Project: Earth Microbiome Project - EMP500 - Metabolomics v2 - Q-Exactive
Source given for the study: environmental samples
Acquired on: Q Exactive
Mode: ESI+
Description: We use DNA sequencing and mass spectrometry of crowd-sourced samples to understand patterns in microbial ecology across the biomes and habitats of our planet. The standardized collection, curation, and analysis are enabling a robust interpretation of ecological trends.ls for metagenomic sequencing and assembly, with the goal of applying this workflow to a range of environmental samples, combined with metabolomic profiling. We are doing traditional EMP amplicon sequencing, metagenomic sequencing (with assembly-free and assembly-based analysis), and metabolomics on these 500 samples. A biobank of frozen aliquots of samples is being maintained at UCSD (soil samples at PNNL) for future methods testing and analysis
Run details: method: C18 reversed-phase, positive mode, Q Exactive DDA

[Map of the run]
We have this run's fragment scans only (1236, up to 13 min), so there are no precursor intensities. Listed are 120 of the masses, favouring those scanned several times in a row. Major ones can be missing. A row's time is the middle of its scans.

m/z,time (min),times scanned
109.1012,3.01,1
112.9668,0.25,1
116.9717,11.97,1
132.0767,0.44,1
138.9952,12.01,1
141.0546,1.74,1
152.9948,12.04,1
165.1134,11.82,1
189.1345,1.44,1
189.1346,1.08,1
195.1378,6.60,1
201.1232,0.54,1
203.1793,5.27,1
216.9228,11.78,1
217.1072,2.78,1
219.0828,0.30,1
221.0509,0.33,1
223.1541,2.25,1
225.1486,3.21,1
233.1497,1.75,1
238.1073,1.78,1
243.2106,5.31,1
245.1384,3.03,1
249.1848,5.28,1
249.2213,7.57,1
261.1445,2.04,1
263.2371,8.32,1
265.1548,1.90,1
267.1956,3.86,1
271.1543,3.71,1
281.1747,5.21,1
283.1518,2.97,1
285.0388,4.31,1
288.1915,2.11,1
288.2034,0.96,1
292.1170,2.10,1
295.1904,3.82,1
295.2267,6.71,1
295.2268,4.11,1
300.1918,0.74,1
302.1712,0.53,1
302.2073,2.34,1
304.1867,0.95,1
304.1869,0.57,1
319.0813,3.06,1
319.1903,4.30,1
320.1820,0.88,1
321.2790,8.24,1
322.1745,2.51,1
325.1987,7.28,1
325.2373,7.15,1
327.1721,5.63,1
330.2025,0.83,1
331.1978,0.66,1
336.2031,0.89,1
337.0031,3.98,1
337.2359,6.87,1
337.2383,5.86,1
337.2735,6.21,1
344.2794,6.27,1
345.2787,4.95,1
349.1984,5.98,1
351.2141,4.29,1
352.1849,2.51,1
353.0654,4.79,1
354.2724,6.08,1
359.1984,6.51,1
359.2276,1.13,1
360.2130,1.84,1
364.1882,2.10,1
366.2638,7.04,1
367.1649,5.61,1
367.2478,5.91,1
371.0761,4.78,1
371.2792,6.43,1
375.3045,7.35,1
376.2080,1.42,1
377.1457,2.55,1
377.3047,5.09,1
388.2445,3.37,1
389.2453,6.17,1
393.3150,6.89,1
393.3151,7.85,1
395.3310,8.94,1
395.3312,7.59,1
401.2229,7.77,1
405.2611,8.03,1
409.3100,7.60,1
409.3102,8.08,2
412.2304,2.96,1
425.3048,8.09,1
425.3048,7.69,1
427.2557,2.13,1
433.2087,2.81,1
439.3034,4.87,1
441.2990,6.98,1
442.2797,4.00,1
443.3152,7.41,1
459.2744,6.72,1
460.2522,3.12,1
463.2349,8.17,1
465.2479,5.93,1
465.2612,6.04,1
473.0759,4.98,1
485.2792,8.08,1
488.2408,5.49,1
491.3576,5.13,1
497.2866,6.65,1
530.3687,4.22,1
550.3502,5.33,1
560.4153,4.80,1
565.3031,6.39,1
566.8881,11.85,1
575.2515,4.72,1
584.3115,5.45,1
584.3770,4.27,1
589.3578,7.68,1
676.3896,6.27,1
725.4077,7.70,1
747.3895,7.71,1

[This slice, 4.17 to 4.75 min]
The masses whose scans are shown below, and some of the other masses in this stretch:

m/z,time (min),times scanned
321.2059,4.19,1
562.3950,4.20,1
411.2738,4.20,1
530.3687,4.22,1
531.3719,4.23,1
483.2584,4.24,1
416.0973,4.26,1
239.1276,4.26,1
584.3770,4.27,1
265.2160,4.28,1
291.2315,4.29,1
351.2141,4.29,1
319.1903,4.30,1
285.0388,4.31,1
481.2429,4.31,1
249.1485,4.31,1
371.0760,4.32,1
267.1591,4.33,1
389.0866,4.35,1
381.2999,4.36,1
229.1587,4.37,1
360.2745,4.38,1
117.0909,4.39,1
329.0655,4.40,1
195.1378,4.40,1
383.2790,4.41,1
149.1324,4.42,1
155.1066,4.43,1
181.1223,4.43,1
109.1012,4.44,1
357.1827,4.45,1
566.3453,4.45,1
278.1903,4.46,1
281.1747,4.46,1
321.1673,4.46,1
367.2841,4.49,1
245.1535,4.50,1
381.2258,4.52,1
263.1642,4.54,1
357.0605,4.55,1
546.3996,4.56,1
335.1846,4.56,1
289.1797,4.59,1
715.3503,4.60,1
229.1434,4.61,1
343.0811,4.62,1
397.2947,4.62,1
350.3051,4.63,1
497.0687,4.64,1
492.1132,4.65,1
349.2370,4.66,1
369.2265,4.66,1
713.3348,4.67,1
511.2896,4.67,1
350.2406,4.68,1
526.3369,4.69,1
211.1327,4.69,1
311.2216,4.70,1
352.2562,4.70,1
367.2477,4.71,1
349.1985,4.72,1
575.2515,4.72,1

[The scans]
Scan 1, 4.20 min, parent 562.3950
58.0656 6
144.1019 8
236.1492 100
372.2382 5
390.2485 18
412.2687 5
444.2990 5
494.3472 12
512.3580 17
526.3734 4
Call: Best ion formula, uncertain: C29H56NO9+. Confidence 0.51.
Assigned peaks: 58.0656 C3H8N+ | 144.1019 C7H14NO2+ | 236.1492 C10H22NO5+ | 372.2382 C19H34NO6+ (C10H22O3 lost) | 390.2485 C19H36NO7+ (C10H20O2 lost) | 494.3472 C28H48NO6+ | 512.3580 C28H50NO7+ | 526.3734 C29H52NO7+ (2 H2O lost)

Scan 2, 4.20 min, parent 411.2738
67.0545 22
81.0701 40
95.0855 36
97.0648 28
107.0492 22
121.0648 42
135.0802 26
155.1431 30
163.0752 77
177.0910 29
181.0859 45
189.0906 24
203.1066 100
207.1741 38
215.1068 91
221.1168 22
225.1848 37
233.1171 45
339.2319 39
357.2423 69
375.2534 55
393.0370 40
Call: Best ion formula, uncertain: C23H39O6+. Confidence 0.70.
Assigned peaks: 67.0545 C5H7+ | 81.0701 C6H9+ | 95.0855 C7H11+ | 97.0648 C6H9O+ | 107.0492 C7H7O+ | 121.0648 C8H9O+ | 135.0802 C9H11O+ | 155.1431 C10H19O+ | 163.0752 C10H11O2+ | 177.0910 C11H13O2+ | 181.0859 C10H13O3+ | 189.0906 C12H13O2+ | 203.1066 C13H15O2+ | 207.1741 C14H23O+ | 215.1068 C14H15O2+ | 221.1168 C13H17O3+ (C10H22O3 lost) | 225.1848 C14H25O2+ (C9H14O4 lost) | 339.2319 C23H31O2+ | 357.2423 C23H33O3+ (3 H2O lost) | 375.2534 C23H35O4+ (2 H2O lost)

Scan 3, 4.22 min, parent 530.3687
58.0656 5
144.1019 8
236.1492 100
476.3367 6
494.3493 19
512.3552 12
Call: A weak lead: LDGTS 18:2;O2, C28H51NO8, [M+H]+. Confidence 0.61.
Assigned peaks: 58.0656 C3H8N+ | 144.1019 C7H14NO2+ | 236.1492 C10H22NO5+ | 476.3367 C28H46NO5+ (3 H2O lost)

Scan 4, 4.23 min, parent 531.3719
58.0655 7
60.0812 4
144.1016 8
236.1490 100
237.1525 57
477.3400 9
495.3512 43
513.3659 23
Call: A weak lead: LDGTS 18:2;O2, C28H51NO8, [M+H]+. What was isolated is the M+1 isotope of that ion. Confidence 0.57.

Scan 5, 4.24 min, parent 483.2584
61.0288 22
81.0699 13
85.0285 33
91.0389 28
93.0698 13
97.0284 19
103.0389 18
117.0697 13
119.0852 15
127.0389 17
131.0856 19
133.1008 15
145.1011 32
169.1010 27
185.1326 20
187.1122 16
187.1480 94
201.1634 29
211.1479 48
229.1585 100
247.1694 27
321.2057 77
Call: Ion formula C25H39O9+; adduct and structure open. Confidence 0.98.
Assigned peaks: 61.0288 C2H5O2+ | 81.0699 C6H9+ | 85.0285 C4H5O2+ | 91.0389 C3H7O3+ | 93.0698 C7H9+ | 97.0284 C5H5O2+ | 103.0389 C4H7O3+ | 117.0697 C9H9+ | 119.0852 C9H11+ | 127.0389 C6H7O3+ | 131.0856 C10H11+ | 145.1011 C11H13+ | 169.1010 C13H13+ | 185.1326 C14H17+ | 187.1122 C13H15O+ | 187.1480 C14H19+ | 201.1634 C15H21+ | 211.1479 C16H19+ | 229.1585 C16H21O+ | 247.1694 C16H23O2+ | 321.2057 C19H29O4+ (C6H10O5 lost)

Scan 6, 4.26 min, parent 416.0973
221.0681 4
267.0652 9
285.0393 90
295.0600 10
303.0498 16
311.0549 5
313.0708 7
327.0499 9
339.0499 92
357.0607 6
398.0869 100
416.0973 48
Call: Ion formula C20H18NO9+; adduct and structure open. Confidence 1.00.
Assigned peaks: 267.0652 C16H11O4+ (C4H7NO5 lost) | 285.0393 C15H9O6+ (C5H9NO3 lost) | 295.0600 C17H11O5+ (C3H7NO4 lost) | 303.0498 C15H11O7+ (C5H7NO2 lost) | 311.0549 C17H11O6+ (C3H7NO3 lost) | 313.0708 C17H13O6+ (C3H5NO3 lost) | 327.0499 C17H11O7+ (C3H7NO2 lost) | 339.0499 C18H11O7+ (C2H7NO2 lost) | 357.0607 C18H13O8+ (C2H5NO lost) | 398.0869 C20H16NO8+ (H2O lost) | 416.0973 C20H18NO9+ precursor

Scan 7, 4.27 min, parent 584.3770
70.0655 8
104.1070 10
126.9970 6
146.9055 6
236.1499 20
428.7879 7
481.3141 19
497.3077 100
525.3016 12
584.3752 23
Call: By mass alone: 104.1070 C5H14NO+, 70.0655 C4H8N+.

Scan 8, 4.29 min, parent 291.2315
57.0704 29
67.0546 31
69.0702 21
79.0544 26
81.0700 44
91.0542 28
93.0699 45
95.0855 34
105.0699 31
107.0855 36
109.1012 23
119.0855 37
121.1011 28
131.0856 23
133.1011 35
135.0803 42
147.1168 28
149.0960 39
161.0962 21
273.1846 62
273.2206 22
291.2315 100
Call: Ion formula C19H31O2+; adduct and structure open. Confidence 1.00.
Assigned peaks: 57.0704 C4H9+ | 67.0546 C5H7+ | 69.0702 C5H9+ | 79.0544 C6H7+ | 81.0700 C6H9+ | 91.0542 C7H7+ | 93.0699 C7H9+ (C12H22O2 lost) | 95.0855 C7H11+ (C12H20O2 lost) | 105.0699 C8H9+ (C11H22O2 lost) | 107.0855 C8H11+ (C11H20O2 lost) | 109.1012 C8H13+ (C11H18O2 lost) | 119.0855 C9H11+ (C10H20O2 lost) | 131.0856 C10H11+ (C9H20O2 lost) | 135.0803 C9H11O+ (C10H20O lost) | 147.1168 C11H15+ (C8H16O2 lost) | 149.0960 C10H13O+ (C9H18O lost) | 161.0962 C11H13O+ (C8H18O lost) | 273.2206 C19H29O+ (H2O lost) | 291.2315 C19H31O2+ precursor

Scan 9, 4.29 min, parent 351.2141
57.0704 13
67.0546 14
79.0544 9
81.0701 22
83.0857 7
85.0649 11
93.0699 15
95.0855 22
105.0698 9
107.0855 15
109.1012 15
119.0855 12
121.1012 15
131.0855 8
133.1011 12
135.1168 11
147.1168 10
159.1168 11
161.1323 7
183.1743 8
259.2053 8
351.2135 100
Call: Best ion formula, uncertain: C18H32NaO5+. Confidence 0.72.
Assigned peaks: 57.0704 C4H9+ | 67.0546 C5H7+ | 79.0544 C6H7+ | 81.0701 C6H9+ | 83.0857 C6H11+ | 85.0649 C5H9O+ | 93.0699 C7H9+ | 95.0855 C7H11+ | 105.0698 C8H9+ | 107.0855 C8H11+ | 109.1012 C8H13+ | 119.0855 C9H11+ | 131.0855 C10H11+ | 147.1168 C11H15+ | 159.1168 C12H15+ | 161.1323 C12H17+ | 183.1743 C12H23O+ (C6H9NaO4 lost) | 259.2053 C18H27O+ | 351.2135 C18H32NaO5+ precursor

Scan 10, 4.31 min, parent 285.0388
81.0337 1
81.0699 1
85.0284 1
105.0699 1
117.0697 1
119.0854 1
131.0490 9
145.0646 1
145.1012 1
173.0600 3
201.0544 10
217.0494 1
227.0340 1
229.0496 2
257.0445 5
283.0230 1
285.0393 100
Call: Best ion formula, uncertain: C15H9O6+. Possibly formed in the source. Confidence 0.52.
Assigned peaks: 201.0544 C12H9O3+ (C3O3 lost) | 227.0340 C13H7O4+ (C2H2O2 lost) | 229.0496 C13H9O4+ (C2O2 lost) | 257.0445 C14H9O5+ (CO lost) | 285.0393 C15H9O6+ precursor

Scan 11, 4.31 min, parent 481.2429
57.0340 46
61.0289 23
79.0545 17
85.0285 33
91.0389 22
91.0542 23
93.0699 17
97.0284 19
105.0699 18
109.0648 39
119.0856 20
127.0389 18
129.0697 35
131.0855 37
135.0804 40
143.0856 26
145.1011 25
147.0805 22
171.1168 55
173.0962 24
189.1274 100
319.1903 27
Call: Best ion formula, uncertain: C25H37O9+. Confidence 0.75.
Assigned peaks: 57.0340 C3H5O+ | 61.0289 C2H5O2+ | 79.0545 C6H7+ | 85.0285 C4H5O2+ | 91.0389 C3H7O3+ | 91.0542 C7H7+ | 93.0699 C7H9+ | 97.0284 C5H5O2+ | 105.0699 C8H9+ | 109.0648 C7H9O+ | 119.0856 C9H11+ | 127.0389 C6H7O3+ | 129.0697 C10H9+ | 131.0855 C10H11+ | 135.0804 C9H11O+ | 143.0856 C11H11+ | 145.1011 C11H13+ | 147.0805 C10H11O+ | 171.1168 C13H15+ | 173.0962 C12H13O+ | 189.1274 C13H17O+ | 319.1903 C19H27O4+ (C6H10O5 lost)

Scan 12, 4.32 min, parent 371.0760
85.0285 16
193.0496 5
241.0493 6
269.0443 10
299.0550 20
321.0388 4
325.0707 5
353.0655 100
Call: Ion formula C19H15O8+; adduct and structure open. Confidence 1.00.
Assigned peaks: 85.0285 C4H5O2+ | 193.0496 C10H9O4+ (C9H6O4 lost) | 241.0493 C14H9O4+ (C5H6O4 lost) | 269.0443 C15H9O5+ (C4H6O3 lost) | 299.0550 C16H11O6+ (C3H4O2 lost) | 325.0707 C18H13O6+ (CH2O2 lost) | 353.0655 C19H13O7+ (H2O lost)

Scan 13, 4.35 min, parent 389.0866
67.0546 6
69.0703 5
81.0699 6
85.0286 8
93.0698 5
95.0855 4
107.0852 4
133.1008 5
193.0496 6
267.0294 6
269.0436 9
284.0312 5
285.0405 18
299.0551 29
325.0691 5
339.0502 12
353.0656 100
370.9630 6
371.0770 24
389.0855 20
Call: Ion formula C19H17O9+; adduct and structure open. Confidence 0.98.
Assigned peaks: 67.0546 C5H7+ | 69.0703 C5H9+ | 81.0699 C6H9+ | 85.0286 C4H5O2+ | 93.0698 C7H9+ | 95.0855 C7H11+ | 107.0852 C8H11+ | 193.0496 C10H9O4+ (C9H8O5 lost) | 269.0436 C15H9O5+ (C4H8O4 lost) | 299.0551 C16H11O6+ (C3H6O3 lost) | 339.0502 C18H11O7+ | 353.0656 C19H13O7+ (2 H2O lost) | 371.0770 C19H15O8+ (H2O lost) | 389.0855 C19H17O9+ precursor

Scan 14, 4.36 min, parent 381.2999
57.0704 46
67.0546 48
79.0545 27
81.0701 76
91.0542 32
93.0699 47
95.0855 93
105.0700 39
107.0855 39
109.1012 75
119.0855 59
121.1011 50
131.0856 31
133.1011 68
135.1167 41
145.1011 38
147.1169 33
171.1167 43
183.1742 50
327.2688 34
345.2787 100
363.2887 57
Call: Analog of Androstane-3,17-diol (CC12CCC3C(CCC4CC(O)CCC43C)C1CCC2O); mass difference +88.0524, +C4H8O2. (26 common, 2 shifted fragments) Likely C23H40O4, observed as [M+H]+. The scaffold is a hypothesis.
Assigned peaks: 57.0704 C4H9+ | 67.0546 C5H7+ | 79.0545 C6H7+ | 81.0701 C6H9+ | 91.0542 C7H7+ | 93.0699 C7H9+ | 95.0855 C7H11+ | 105.0700 C8H9+ | 107.0855 C8H11+ | 109.1012 C8H13+ | 119.0855 C9H11+ | 131.0856 C10H11+ | 145.1011 C11H13+ | 147.1169 C11H15+ | 345.2787 C23H37O2+ (2 H2O lost) | 363.2887 C23H39O3+ (H2O lost)

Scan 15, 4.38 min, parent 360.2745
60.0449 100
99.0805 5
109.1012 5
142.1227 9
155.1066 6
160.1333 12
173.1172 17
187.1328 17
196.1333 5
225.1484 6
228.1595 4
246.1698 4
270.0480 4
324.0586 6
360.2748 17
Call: C19H38NO5+; most likely C19H37NO5 as [M+H]+. No structure assigned. Confidence 0.86.
Assigned peaks: 60.0449 C2H6NO+ | 99.0805 C6H11O+ | 109.1012 C8H13+ | 142.1227 C8H16NO+ | 155.1066 C9H15O2+ | 160.1333 C8H18NO2+ | 173.1172 C9H17O3+ (C10H21NO2 lost) | 187.1328 C10H19O3+ (C9H19NO2 lost) | 196.1333 C11H18NO2+ | 228.1595 C12H22NO3+ (C7H16O2 lost) | 246.1698 C12H24NO4+ (C7H14O lost) | 360.2748 C19H38NO5+ precursor

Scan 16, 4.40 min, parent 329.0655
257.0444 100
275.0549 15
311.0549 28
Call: Ion formula C17H13O7+; adduct and structure open. Confidence 1.00.
Assigned peaks: 257.0444 C14H9O5+ (C3H4O2 lost) | 275.0549 C14H11O6+ (C3H2O lost) | 311.0549 C17H11O6+ (H2O lost)

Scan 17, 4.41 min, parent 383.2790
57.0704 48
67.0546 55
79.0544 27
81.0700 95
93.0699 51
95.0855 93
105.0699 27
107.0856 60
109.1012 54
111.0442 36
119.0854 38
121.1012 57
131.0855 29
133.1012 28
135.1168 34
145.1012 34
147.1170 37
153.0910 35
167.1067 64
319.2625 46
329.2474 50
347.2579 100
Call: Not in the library, but it fragments like FA 20:3;O2 offset by +44.0262 = +C2H4O. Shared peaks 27, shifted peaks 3. Likely C22H38O5, observed as [M+H]+. The link is tentative.
Assigned peaks: 57.0704 C4H9+ | 67.0546 C5H7+ | 79.0544 C6H7+ | 81.0700 C6H9+ | 93.0699 C7H9+ | 95.0855 C7H11+ | 105.0699 C8H9+ | 107.0856 C8H11+ | 109.1012 C8H13+ | 119.0854 C9H11+ | 131.0855 C10H11+ | 145.1012 C11H13+ | 147.1170 C11H15+ | 153.0910 C9H13O2+ | 167.1067 C10H15O2+ | 347.2579 C22H35O3+ (2 H2O lost)

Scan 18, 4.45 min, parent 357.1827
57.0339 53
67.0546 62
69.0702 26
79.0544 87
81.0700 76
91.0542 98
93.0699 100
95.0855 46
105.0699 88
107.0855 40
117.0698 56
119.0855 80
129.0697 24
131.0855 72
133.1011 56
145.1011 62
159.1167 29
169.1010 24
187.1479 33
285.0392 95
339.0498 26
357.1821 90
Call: By mass alone: 169.1010 C13H13+, 159.1167 C12H15+, 145.1011 C11H13+, 131.0855 C10H11+, 129.0697 C10H9+, 119.0855 C9H11+, 117.0698 C9H9+, 107.0855 C8H11+, 105.0699 C8H9+, 95.0855 C7H11+, 93.0699 C7H9+, 91.0542 C7H7+, 81.0700 C6H9+, 79.0544 C6H7+, 69.0702 C5H9+, 67.0546 C5H7+, 57.0339 C3H5O+. Commonly read as 91.0542 (benzyl or tropylium), though other structures fit.

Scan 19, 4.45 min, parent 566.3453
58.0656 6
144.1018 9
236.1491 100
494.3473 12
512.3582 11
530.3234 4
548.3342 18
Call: Tentative formulas, best first: C29H53KNO7+, score 0.33; C32H49NNaO6+, score 0.27. Neutral losses: H2O to 548.3342. By mass alone: 144.1018 C7H14NO2+, 58.0656 C3H8N+.

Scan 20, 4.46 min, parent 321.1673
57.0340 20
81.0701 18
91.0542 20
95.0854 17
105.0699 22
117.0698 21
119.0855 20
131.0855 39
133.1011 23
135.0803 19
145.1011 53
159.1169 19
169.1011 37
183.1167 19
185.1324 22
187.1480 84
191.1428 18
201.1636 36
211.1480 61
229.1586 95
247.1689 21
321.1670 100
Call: C16H26NaO5+; most likely C16H26O5 as [M+Na]+. No structure assigned. Confidence 0.74.
Assigned peaks: 57.0340 C3H5O+ | 81.0701 C6H9+ | 91.0542 C7H7+ | 95.0854 C7H11+ | 105.0699 C8H9+ | 117.0698 C9H9+ | 119.0855 C9H11+ | 131.0855 C10H11+ | 135.0803 C9H11O+ (C7H15NaO4 lost) | 145.1011 C11H13+ | 159.1169 C12H15+ | 169.1011 C13H13+ | 183.1167 C14H15+ | 185.1324 C14H17+ | 187.1480 C14H19+ | 191.1428 C13H19O+ (C3H7NaO4 lost) | 201.1636 C15H21+ | 229.1586 C16H21O+ | 247.1689 C16H23O2+ | 321.1670 C16H26NaO5+ precursor

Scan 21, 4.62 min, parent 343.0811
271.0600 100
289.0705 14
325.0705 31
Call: Ion formula C18H15O7+; adduct and structure open. Confidence 0.99.
Assigned peaks: 271.0600 C15H11O5+ (C3H4O2 lost) | 289.0705 C15H13O6+ (C3H2O lost) | 325.0705 C18H13O6+ (H2O lost)

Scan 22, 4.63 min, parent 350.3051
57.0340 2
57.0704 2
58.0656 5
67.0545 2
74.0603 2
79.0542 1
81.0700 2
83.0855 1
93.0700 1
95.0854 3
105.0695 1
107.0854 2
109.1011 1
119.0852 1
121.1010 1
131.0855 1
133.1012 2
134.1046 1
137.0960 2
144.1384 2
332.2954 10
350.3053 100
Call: Ion formula C22H40NO2+; adduct and structure open. Confidence 1.00.
Assigned peaks: 57.0340 C3H5O+ | 57.0704 C4H9+ | 58.0656 C3H8N+ | 67.0545 C5H7+ | 74.0603 C3H8NO+ | 79.0542 C6H7+ | 81.0700 C6H9+ | 83.0855 C6H11+ | 93.0700 C7H9+ | 95.0854 C7H11+ | 105.0695 C8H9+ | 107.0854 C8H11+ | 109.1011 C8H13+ | 119.0852 C9H11+ | 131.0855 C10H11+ | 137.0960 C9H13O+ | 144.1384 C8H18NO+ | 332.2954 C22H38NO+ (H2O lost) | 350.3053 C22H40NO2+ precursor

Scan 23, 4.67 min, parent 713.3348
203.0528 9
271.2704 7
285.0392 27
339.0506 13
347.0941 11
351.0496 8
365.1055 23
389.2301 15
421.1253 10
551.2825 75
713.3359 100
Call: C33H54NaO15+; most likely C33H54O15 as [M+Na]+. No structure assigned. Confidence 0.94.
Assigned peaks: 203.0528 C6H12NaO6+ | 285.0392 C15H9O6+ | 339.0506 C18H11O7+ | 347.0941 C12H20NaO10+ | 351.0496 C19H11O7+ | 365.1055 C12H22NaO11+ | 389.2301 C21H34NaO5+ | 551.2825 C27H44NaO10+ (C6H10O5 lost) | 713.3359 C33H54NaO15+ precursor

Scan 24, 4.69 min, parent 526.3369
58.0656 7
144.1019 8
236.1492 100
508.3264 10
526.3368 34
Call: Ion formula C28H48NO8+; adduct and structure open. Confidence 0.99.
Assigned peaks: 58.0656 C3H8N+ | 144.1019 C7H14NO2+ | 236.1492 C10H22NO5+ | 508.3264 C28H46NO7+ (H2O lost) | 526.3368 C28H48NO8+ precursor

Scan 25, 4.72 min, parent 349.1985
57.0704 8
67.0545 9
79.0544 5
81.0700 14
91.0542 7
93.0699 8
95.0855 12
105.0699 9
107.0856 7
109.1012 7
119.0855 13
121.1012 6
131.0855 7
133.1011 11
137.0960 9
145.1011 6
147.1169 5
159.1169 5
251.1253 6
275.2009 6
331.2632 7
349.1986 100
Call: Ion formula C18H30NaO5+; adduct and structure open. Another ion of the same compound would help confirm this. Confidence 0.96.
Assigned peaks: 57.0704 C4H9+ | 67.0545 C5H7+ | 79.0544 C6H7+ | 81.0700 C6H9+ | 91.0542 C7H7+ | 93.0699 C7H9+ | 95.0855 C7H11+ | 105.0699 C8H9+ | 107.0856 C8H11+ | 109.1012 C8H13+ | 119.0855 C9H11+ | 131.0855 C10H11+ | 137.0960 C9H13O+ | 145.1011 C11H13+ | 147.1169 C11H15+ | 159.1169 C12H15+ | 251.1253 C12H20NaO4+ (C6H10O lost) | 275.2009 C18H27O2+ | 349.1986 C18H30NaO5+ precursor

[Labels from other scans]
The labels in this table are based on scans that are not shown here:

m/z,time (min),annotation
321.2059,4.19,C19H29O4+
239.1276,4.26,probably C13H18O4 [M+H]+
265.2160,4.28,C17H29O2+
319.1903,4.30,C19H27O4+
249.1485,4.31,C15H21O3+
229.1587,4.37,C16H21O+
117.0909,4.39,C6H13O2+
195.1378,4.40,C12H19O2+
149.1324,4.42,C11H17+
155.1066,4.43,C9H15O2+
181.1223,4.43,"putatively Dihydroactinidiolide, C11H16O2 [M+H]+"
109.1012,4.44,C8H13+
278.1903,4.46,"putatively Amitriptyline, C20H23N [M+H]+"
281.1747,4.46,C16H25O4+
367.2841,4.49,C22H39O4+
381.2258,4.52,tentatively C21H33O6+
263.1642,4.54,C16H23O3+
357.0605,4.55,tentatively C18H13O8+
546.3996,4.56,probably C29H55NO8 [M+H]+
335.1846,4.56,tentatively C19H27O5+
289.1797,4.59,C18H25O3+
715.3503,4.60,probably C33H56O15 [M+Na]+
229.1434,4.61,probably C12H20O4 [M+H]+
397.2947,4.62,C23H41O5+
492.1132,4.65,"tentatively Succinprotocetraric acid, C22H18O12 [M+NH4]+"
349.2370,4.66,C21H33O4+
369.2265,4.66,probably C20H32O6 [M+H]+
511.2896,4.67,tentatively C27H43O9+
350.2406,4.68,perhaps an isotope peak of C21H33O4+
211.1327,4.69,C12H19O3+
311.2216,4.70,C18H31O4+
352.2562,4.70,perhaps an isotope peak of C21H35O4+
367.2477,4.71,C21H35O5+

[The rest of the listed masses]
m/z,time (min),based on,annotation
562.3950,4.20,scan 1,tentatively C29H56NO9+
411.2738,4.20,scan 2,tentatively C23H39O6+
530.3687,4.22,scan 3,"tentatively LDGTS 18:2;O2, C28H51NO8 [M+H]+"
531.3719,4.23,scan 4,perhaps an isotope peak of C28H52NO8+
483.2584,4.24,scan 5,C25H39O9+
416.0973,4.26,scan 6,C20H18NO9+
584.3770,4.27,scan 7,unlabelled
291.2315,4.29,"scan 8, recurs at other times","C19H31O2+ (perhaps background, or a peak's tail)"
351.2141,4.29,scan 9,tentatively C18H32NaO5+
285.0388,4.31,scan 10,tentatively C15H9O6+
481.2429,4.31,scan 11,tentatively C25H37O9+
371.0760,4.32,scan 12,C19H15O8+
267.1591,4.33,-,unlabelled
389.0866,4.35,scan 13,C19H17O9+
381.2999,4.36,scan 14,probably C23H40O4 [M+H]+
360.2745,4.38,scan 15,probably C19H37NO5 [M+H]+
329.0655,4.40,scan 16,C17H13O7+
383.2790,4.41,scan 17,probably C22H38O5 [M+H]+
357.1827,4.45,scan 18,unlabelled
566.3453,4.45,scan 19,unlabelled
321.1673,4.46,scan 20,probably C16H26O5 [M+Na]+
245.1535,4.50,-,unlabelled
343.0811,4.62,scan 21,C18H15O7+
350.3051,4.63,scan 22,C22H40NO2+
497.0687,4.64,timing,probably [M+Na]+ of the molecule that gives 492.1132 (tentatively Succinprotocetraric acid)
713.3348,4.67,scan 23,probably C33H54O15 [M+Na]+
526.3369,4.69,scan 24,C28H48NO8+
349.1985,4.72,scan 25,probably C18H30NaO5+
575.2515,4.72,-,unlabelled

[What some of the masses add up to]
- At 4.65 min, 2 masses probably come from one molecule, tentatively Succinprotocetraric acid (C22H18O12): 492.1132 [M+NH4]+ and 497.0687 [M+Na]+.